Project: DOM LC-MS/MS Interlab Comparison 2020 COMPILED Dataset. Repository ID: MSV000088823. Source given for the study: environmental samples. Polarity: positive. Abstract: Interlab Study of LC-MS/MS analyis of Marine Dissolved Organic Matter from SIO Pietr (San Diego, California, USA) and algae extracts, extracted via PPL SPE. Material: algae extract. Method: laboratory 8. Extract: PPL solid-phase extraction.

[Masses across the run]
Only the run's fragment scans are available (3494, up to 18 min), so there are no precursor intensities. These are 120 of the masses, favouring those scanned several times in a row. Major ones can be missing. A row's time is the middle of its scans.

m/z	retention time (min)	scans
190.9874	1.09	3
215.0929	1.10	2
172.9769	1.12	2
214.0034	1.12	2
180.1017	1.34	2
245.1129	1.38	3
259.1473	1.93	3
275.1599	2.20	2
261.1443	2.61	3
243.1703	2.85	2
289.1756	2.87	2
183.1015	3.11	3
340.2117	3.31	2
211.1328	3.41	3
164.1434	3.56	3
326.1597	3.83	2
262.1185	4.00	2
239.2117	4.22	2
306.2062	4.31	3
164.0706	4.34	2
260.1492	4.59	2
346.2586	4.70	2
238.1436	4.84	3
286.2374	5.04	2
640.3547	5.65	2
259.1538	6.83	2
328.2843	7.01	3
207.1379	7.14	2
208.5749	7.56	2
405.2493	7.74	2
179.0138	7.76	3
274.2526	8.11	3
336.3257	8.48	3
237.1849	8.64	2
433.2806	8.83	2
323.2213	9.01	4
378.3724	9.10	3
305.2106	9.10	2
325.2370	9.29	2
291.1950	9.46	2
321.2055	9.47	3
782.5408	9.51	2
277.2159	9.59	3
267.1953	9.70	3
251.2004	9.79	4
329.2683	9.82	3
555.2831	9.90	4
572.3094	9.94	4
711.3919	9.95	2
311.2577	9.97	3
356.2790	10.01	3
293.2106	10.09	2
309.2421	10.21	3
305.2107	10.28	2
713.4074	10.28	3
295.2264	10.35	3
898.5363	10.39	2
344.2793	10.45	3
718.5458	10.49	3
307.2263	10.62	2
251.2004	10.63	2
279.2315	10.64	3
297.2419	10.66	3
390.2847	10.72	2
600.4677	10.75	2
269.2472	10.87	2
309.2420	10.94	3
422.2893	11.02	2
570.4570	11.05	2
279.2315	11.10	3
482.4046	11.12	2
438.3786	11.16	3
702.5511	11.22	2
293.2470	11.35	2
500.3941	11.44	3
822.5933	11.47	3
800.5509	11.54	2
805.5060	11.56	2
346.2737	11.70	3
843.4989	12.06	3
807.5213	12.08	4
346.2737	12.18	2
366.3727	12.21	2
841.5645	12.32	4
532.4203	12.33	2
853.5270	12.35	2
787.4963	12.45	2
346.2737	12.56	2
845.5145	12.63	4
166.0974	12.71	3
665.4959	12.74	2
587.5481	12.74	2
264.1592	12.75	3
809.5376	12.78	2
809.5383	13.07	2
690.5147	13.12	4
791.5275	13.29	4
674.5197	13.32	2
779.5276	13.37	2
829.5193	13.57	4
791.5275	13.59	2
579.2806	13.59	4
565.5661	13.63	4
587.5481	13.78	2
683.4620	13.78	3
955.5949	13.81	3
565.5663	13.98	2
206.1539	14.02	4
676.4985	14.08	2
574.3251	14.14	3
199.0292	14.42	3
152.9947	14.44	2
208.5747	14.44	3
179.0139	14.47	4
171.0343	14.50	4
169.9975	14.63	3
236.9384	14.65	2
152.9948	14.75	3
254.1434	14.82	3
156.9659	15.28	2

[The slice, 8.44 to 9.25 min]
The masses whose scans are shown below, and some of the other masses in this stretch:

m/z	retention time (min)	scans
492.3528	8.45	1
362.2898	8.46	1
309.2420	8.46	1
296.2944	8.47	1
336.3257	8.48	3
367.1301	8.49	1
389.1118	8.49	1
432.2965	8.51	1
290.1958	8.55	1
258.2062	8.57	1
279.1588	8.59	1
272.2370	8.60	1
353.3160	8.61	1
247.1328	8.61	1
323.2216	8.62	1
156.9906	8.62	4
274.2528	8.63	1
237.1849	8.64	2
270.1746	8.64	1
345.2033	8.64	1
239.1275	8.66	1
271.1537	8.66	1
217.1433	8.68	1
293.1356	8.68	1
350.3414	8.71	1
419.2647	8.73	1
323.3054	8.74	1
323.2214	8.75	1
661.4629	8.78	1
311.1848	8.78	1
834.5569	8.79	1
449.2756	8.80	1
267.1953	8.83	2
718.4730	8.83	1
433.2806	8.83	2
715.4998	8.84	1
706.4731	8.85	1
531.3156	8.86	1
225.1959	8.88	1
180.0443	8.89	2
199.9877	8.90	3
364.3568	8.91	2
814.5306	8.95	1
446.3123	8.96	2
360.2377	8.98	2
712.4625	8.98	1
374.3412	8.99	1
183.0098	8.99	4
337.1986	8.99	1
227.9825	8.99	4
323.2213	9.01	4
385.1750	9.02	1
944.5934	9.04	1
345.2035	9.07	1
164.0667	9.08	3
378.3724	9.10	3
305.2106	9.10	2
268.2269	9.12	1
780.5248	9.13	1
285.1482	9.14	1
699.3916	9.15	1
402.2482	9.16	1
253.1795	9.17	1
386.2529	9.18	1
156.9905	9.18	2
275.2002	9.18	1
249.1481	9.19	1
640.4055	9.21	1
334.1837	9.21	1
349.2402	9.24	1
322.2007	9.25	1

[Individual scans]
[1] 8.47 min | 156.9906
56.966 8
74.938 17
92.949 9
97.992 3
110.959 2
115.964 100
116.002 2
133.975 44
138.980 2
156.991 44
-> Reads as inorganic or metal-containing ion.

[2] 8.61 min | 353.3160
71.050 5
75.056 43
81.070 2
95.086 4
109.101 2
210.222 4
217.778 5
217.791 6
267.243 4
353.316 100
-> Tentative composition C21H41N2O2+. This scan alone may not settle the call.
Fragment ions:
  353.316 C21H41N2O2+ (precursor)
  267.243 C16H31N2O+ loss of C5H10O
  210.222 C14H28N+
  109.101 C8H13+
  95.086 C7H11+
  81.070 C6H9+
  75.056 C2H7N2O+
  71.050 C4H7O+

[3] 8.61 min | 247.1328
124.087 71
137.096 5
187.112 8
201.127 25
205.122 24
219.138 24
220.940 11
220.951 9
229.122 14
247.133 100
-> Composition C15H19O3+; not identified further.
Fragment ions:
  247.133 C15H19O3+ (precursor)
  229.122 C15H17O2+ loss of H2O
  219.138 C14H19O2+ loss of CO
  205.122 C13H17O2+ loss of C2H2O
  201.127 C14H17O+ loss of CH2O2
  187.112 C13H15O+ loss of C2H4O2
  137.096 C9H13O+

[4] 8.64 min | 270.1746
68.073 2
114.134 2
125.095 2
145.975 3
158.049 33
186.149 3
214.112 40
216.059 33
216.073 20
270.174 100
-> Ion C12H24N5S+, likely [M+H]+ of C12H23N5S; structure open. This scan alone may not settle the call.
Ranked candidates for C12H23N5S [M+H]+:
  CSc1nc(NCC(C)C)nc(NCC(C)C)n1: 5%
  CSc1nc(NC(C)(C)C)nc(NC(C)(C)C)n1: 5%
  none of these: 90%
Fragment ions:
  270.174 C12H24N5S+ (precursor)
  214.112 C8H16N5S+ loss of C4H8

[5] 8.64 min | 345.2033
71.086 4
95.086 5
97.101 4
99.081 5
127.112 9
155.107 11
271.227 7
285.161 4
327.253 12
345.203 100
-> Composition C19H30NaO4+; not identified further. Another ion of the same compound would help confirm this.
Fragment ions:
  345.203 C19H30NaO4+ (precursor)
  155.107 C9H15O2+
  127.112 C8H15O+
  99.081 C6H11O+
  97.101 C7H13+
  95.086 C7H11+
  71.086 C5H11+

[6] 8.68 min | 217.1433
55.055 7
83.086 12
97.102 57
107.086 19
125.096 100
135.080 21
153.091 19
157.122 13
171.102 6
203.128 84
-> Likely Dimethyl azelate, COC(=O)CCCCCCCC(=O)OC (C11H20O4, [M+H]+).
Ranked candidates for C11H20O4 [M+H]+:
  Dimethyl azelate, COC(=O)CCCCCCCC(=O)OC: 71%
  10-Methoxy-10-oxodecanoic acid, COC(=O)CCCCCCCCC(=O)O: 4%
  none of these: 25%
Fragment ions:
  203.128 C10H19O4+ loss of CH2
  171.102 C9H15O3+ loss of C2H6O
  157.122 C9H17O2+ loss of C2H4O2
  153.091 C9H13O2+
  135.080 C9H11O+
  125.096 C8H13O+ loss of C3H8O3
  107.086 C8H11+
  97.102 C7H13+
  83.086 C6H11+
  55.055 C4H7+

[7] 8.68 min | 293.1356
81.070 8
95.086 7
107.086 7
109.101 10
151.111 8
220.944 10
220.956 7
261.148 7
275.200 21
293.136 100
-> Tentative composition C14H22NaO5+.
Fragment ions:
  293.136 C14H22NaO5+ (precursor)
  151.111 C10H15O+
  109.101 C8H13+
  107.086 C8H11+
  95.086 C7H11+
  81.070 C6H9+

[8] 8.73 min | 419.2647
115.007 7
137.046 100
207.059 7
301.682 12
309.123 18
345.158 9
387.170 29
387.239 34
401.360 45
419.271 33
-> Ion C22H35N4O4+, likely [M+H]+ of C22H34N4O4; structure open. This scan alone may not settle the call.
Fragment ions:
  419.271 C22H35N4O4+ (precursor)
  387.239 C21H31N4O3+ loss of CH4O
  137.046 C5H5N4O+

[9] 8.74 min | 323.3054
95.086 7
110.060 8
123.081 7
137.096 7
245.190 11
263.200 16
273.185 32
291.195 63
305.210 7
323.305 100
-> By mass alone: 137.096 C9H13O+, 123.081 C8H11O+, 110.060 C6H8NO+, 95.086 C7H11+. Formula: undetermined. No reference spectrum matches.

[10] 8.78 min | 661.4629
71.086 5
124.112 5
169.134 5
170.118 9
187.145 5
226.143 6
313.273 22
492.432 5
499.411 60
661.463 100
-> Mass differences fit C6H10O5 to 499.411. By mass alone: 170.118 C9H16NO2+, 169.134 C9H17N2O+, 124.112 C8H14N+. Formula: undetermined. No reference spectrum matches.

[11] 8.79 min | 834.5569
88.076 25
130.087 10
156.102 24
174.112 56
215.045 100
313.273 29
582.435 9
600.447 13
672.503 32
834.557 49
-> By mass alone: 174.112 C8H16NO3+, 156.102 C8H14NO2+, 130.087 C6H12NO2+, 88.076 C4H10NO+. Formula: undetermined. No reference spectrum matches.

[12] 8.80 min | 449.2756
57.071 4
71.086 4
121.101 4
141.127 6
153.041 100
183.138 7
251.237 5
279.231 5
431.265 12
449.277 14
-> Tentative composition C23H37N4O5+.
Fragment ions:
  449.277 C23H37N4O5+ (precursor)
  431.265 C23H35N4O4+ loss of H2O
  279.231 C18H31O2+
  251.237 C17H31O+
  183.138 C11H19O2+
  153.041 C5H5N4O2+
  141.127 C9H17O+
  121.101 C9H13+
  71.086 C5H11+
  57.071 C4H9+

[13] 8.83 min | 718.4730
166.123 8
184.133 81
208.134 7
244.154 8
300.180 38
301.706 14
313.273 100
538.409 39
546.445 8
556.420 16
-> By mass alone: 166.123 C10H16NO+. Formula: undetermined. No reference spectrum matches.

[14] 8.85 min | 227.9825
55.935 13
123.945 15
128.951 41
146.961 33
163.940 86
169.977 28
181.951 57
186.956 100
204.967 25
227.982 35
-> Reads as inorganic or metal-containing ion.

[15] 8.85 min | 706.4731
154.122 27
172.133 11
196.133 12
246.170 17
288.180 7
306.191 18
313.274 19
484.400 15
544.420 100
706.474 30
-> Ion C36H68NO12+, likely [M+H]+ of C36H67NO12; structure open.
Fragment ions:
  706.474 C36H68NO12+ (precursor)
  544.420 C30H58NO7+
  484.400 C28H54NO5+
  313.274 C19H37O3+
  306.191 C14H28NO6+
  288.180 C14H26NO5+
  246.170 C12H24NO4+
  196.133 C11H18NO2+
  172.133 C9H18NO2+
  154.122 C9H16NO+

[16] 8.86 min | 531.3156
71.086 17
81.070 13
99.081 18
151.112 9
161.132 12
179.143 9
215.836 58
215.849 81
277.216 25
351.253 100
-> Mass differences fit C6H12O6 to 351.253. By mass alone: 161.132 C12H17+, 151.112 C10H15O+, 99.081 C6H11O+, 81.070 C6H9+. Formula: undetermined. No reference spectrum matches.

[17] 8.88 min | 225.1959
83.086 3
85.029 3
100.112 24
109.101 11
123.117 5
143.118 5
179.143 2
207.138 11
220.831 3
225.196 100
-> Likely Dicyclohexylurea, O=C(NC1CCCCC1)NC1CCCCC1 or a close isomer (C13H24N2O, [M+H]+).
Ranked candidates for C13H24N2O [M+H]+:
  Dicyclohexylurea, O=C(NC1CCCCC1)NC1CCCCC1: 25%
  none of these: 75%
Fragment ions:
  225.196 C13H25N2O+ (precursor)
  179.143 C12H19O+ loss of CH6N2
  143.118 C7H15N2O+ loss of C6H10
  123.117 C9H15+
  109.101 C8H13+
  100.112 C6H14N+
  83.086 C6H11+

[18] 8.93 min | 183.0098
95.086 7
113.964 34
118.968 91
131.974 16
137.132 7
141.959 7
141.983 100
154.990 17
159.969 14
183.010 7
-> Reads as inorganic or metal-containing ion.

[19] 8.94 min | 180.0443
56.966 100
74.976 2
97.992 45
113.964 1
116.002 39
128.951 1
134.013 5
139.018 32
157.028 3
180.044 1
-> Likely calcium adduct ion: CaC6H10N3O+.

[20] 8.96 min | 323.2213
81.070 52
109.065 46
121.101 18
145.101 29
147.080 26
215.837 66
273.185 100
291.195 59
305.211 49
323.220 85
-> Mass differences fit H2O to 305.211, CH4O to 291.195. By mass alone: 147.080 C10H11O+, 145.101 C11H13+, 121.101 C9H13+, 109.065 C7H9O+, 81.070 C6H9+. Formula: undetermined. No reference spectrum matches.

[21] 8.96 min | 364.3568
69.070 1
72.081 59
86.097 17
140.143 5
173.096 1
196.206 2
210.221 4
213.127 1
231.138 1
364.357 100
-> Composition C24H46NO+; not identified further.
Ranked candidates for C24H47NO2 [M+H-H2O]+:
  3-methyl-2-[[(Z)-octadec-9-enyl]amino]pentanoic acid, CCCCCCCCC=CCCCCCCCCNC(C(=O)O)C(C)CC: 8%
  4-methyl-2-[[(Z)-octadec-9-enyl]amino]pentanoic acid, CCCCCCCCC=CCCCCCCCCNC(CC(C)C)C(=O)O: 5%
  none of these: 87%
Fragment ions:
  364.357 C24H46NO+ (precursor)
  210.221 C14H28N+
  140.143 C9H18N+
  86.097 C5H12N+
  72.081 C4H10N+

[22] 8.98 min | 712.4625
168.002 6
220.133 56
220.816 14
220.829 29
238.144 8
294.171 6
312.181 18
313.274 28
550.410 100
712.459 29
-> Mass differences fit C6H10O5 to 550.410. Formula candidates: C38H66NO11+ 0.72. Under C38H66NO11+: fragment formulas: 550.410 C32H56NO6+, 313.274 C19H37O3+, 312.181 C16H26NO5+, 294.171 C16H24NO4+, 238.144 C13H20NO3+, 220.133 C13H18NO2+. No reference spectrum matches.

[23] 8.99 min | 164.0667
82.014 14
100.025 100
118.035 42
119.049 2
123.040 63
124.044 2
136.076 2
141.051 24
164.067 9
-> Likely magnesium adduct ion: MgC6H10N3O+.

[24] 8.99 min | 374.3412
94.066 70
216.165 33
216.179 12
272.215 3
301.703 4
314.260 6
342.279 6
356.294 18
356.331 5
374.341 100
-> Ion C25H44NO+, likely [M+H]+ of C25H43NO; structure open.
Fragment ions:
  374.341 C25H44NO+ (precursor)
  356.331 C25H42N+ loss of H2O
  94.066 C6H8N+

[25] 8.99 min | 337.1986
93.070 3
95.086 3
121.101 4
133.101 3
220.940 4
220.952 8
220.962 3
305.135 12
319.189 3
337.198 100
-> Mass differences fit H2O to 319.189. By mass alone: 133.101 C10H13+, 121.101 C9H13+, 95.086 C7H11+, 93.070 C7H9+. Formula: undetermined. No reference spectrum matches.

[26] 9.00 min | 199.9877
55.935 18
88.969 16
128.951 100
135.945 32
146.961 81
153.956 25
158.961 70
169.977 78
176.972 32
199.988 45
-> Reads as inorganic or metal-containing ion.

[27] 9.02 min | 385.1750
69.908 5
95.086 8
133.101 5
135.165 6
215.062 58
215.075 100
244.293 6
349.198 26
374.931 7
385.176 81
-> Mass differences fit HCl to 349.198. By mass alone: 133.101 C10H13+, 95.086 C7H11+. Formula: undetermined. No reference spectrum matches.

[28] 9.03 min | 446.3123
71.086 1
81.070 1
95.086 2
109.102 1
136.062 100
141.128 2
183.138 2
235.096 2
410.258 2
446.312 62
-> Tentative composition C24H40N5O3+.
Ranked candidates for C24H39N5O3 [M+H]+:
  COC(=O)CCCCCCCCCCCCCCCCC(=O)Nc1ncnc2nc[nH]c12 (in silico): 11%
  none of these: 89%
Fragment ions:
  446.312 C24H40N5O3+ (precursor)
  136.062 C5H6N5+

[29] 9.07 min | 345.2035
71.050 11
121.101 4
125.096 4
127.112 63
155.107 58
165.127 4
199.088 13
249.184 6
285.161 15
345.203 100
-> Tentative composition C16H34KO5+. Another ion of the same compound would help confirm this.
Fragment ions:
  345.203 C16H34KO5+ (precursor)
  165.127 C11H17O+
  155.107 C9H15O2+
  127.112 C8H15O+
  125.096 C8H13O+
  121.101 C9H13+
  71.050 C4H7O+

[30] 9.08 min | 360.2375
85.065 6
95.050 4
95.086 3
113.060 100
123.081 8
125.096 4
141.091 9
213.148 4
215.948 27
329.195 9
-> Ion C18H34NO6+, likely [M+NH4]+ of C18H30O6; structure open.
Fragment ions:
  213.148 C12H21O3+
  141.091 C8H13O2+
  123.081 C8H11O+
  113.060 C6H9O2+
  85.065 C5H9O+

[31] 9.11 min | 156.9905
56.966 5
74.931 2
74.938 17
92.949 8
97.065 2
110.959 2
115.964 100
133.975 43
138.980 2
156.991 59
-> Reads as inorganic or metal-containing ion.

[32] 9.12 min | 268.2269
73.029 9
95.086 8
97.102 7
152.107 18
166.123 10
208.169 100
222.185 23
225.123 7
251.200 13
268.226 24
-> Composition C16H30NO2+; not identified further.
Fragment ions:
  268.226 C16H30NO2+ (precursor)
  251.200 C16H27O2+ loss of NH3
  222.185 C14H24NO+ loss of C2H6O
  208.169 C13H22NO+ loss of C3H8O
  166.123 C10H16NO+
  152.107 C9H14NO+
  97.102 C7H13+
  95.086 C7H11+
  73.029 C3H5O2+

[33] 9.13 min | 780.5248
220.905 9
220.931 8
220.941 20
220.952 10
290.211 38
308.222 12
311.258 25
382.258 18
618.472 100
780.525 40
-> Formula: undetermined. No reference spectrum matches.

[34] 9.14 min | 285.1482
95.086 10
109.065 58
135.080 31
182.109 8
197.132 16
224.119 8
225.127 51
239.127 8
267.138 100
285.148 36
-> Composition C18H21O3+; not identified further.
Fragment ions:
  285.148 C18H21O3+ (precursor)
  267.138 C18H19O2+ loss of H2O
  225.127 C16H17O+ loss of C2H4O2
  197.132 C15H17+ loss of C3H4O3
  135.080 C9H11O+
  109.065 C7H9O+
  95.086 C7H11+

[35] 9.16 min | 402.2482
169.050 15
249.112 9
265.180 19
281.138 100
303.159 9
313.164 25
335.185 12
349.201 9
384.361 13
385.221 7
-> Ion C20H36NO7+, likely [M+NH4]+ of C20H32O7; structure open. Some main peaks are unassigned, so the spectrum may be mixed.

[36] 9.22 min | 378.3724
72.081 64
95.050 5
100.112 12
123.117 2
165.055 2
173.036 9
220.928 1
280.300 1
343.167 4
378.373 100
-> Ion C25H48NO+, likely [M+H]+ of C25H47NO; structure open.
Fragment ions:
  378.373 C25H48NO+ (precursor)
  100.112 C6H14N+
  95.050 C6H7O+
  72.081 C4H10N+

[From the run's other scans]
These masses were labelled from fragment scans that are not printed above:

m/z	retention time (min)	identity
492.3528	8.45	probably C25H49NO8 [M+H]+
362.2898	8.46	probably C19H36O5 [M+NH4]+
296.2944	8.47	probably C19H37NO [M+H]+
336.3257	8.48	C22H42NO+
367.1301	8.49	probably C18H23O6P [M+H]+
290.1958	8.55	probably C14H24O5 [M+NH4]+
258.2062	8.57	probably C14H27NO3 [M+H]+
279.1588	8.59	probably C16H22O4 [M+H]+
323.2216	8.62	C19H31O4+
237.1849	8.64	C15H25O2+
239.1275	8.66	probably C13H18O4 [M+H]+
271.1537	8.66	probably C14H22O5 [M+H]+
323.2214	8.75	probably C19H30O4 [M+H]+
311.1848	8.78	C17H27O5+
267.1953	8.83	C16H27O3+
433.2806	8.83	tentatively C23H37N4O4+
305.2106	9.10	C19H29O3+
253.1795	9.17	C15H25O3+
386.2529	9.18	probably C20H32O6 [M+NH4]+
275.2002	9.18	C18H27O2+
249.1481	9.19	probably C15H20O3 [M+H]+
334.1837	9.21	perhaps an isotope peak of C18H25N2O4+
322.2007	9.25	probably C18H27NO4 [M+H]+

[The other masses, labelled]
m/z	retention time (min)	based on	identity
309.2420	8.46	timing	probably [M+H-2H2O]+ of the molecule that gives 362.2898 (C19H36O5)
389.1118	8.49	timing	probably [M+Na]+ of the molecule that gives 367.1301 (C18H23O6P)
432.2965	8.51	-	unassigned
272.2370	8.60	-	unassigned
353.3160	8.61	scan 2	tentatively C21H41N2O2+
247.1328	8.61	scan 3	C15H19O3+
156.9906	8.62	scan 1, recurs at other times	probably an inorganic or metal-containing ion (perhaps background, or a peak's tail)
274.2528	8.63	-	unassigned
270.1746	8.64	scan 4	probably C12H23N5S [M+H]+
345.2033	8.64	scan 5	probably C19H30NaO4+
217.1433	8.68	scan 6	likely Dimethyl azelate, C11H20O4 [M+H]+
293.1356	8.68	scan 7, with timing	probably [M+Na]+ of the molecule that gives 271.1537 (C14H22O5)
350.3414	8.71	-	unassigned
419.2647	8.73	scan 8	probably C22H34N4O4 [M+H]+
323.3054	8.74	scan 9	unassigned
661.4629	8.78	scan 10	unassigned
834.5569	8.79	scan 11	unassigned
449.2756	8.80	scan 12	tentatively C23H37N4O5+
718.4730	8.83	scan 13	unassigned
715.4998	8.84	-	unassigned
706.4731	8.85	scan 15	probably C36H67NO12 [M+H]+
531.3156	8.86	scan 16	unassigned
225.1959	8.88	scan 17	likely Dicyclohexylurea or an isomer, C13H24N2O [M+H]+, usually a lab contaminant
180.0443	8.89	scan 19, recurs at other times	probably a calcium adduct ion (perhaps background, or a peak's tail)
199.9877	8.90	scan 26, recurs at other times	probably an inorganic or metal-containing ion (perhaps background, or a peak's tail)
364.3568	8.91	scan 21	C24H46NO+
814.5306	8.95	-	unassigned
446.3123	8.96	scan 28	tentatively C24H40N5O3+
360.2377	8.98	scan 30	probably C18H30O6 [M+NH4]+
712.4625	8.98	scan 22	unassigned
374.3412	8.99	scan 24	probably C25H43NO [M+H]+
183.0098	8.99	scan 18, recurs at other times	probably an inorganic or metal-containing ion (perhaps background, or a peak's tail)
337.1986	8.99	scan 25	unassigned
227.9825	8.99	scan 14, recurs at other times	probably an inorganic or metal-containing ion (perhaps background, or a peak's tail)
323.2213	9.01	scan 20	unassigned
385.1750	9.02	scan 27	unassigned
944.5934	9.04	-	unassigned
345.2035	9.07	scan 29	tentatively C16H34KO5+
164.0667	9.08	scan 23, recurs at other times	probably a magnesium adduct ion (perhaps background, or a peak's tail)
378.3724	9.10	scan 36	probably C25H47NO [M+H]+
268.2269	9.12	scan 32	C16H30NO2+
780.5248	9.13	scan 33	unassigned
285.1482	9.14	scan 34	C18H21O3+
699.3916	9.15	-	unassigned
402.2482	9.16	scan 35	probably C20H32O7 [M+NH4]+ (the spectrum may be mixed)
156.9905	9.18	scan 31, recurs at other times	probably an inorganic or metal-containing ion (perhaps background, or a peak's tail)
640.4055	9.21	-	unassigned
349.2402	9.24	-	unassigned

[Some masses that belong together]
- At 8.46 min, 2 masses probably come from one molecule, C19H36O5: 362.2898 [M+NH4]+ and 309.2420 [M+H-2H2O]+.
- At 8.49 min, 2 masses probably come from one molecule, C18H23O6P: 367.1301 [M+H]+ and 389.1118 [M+Na]+.
- At 8.66 min, 2 masses probably come from one molecule, C14H22O5: 271.1537 [M+H]+ and 293.1356 [M+Na]+.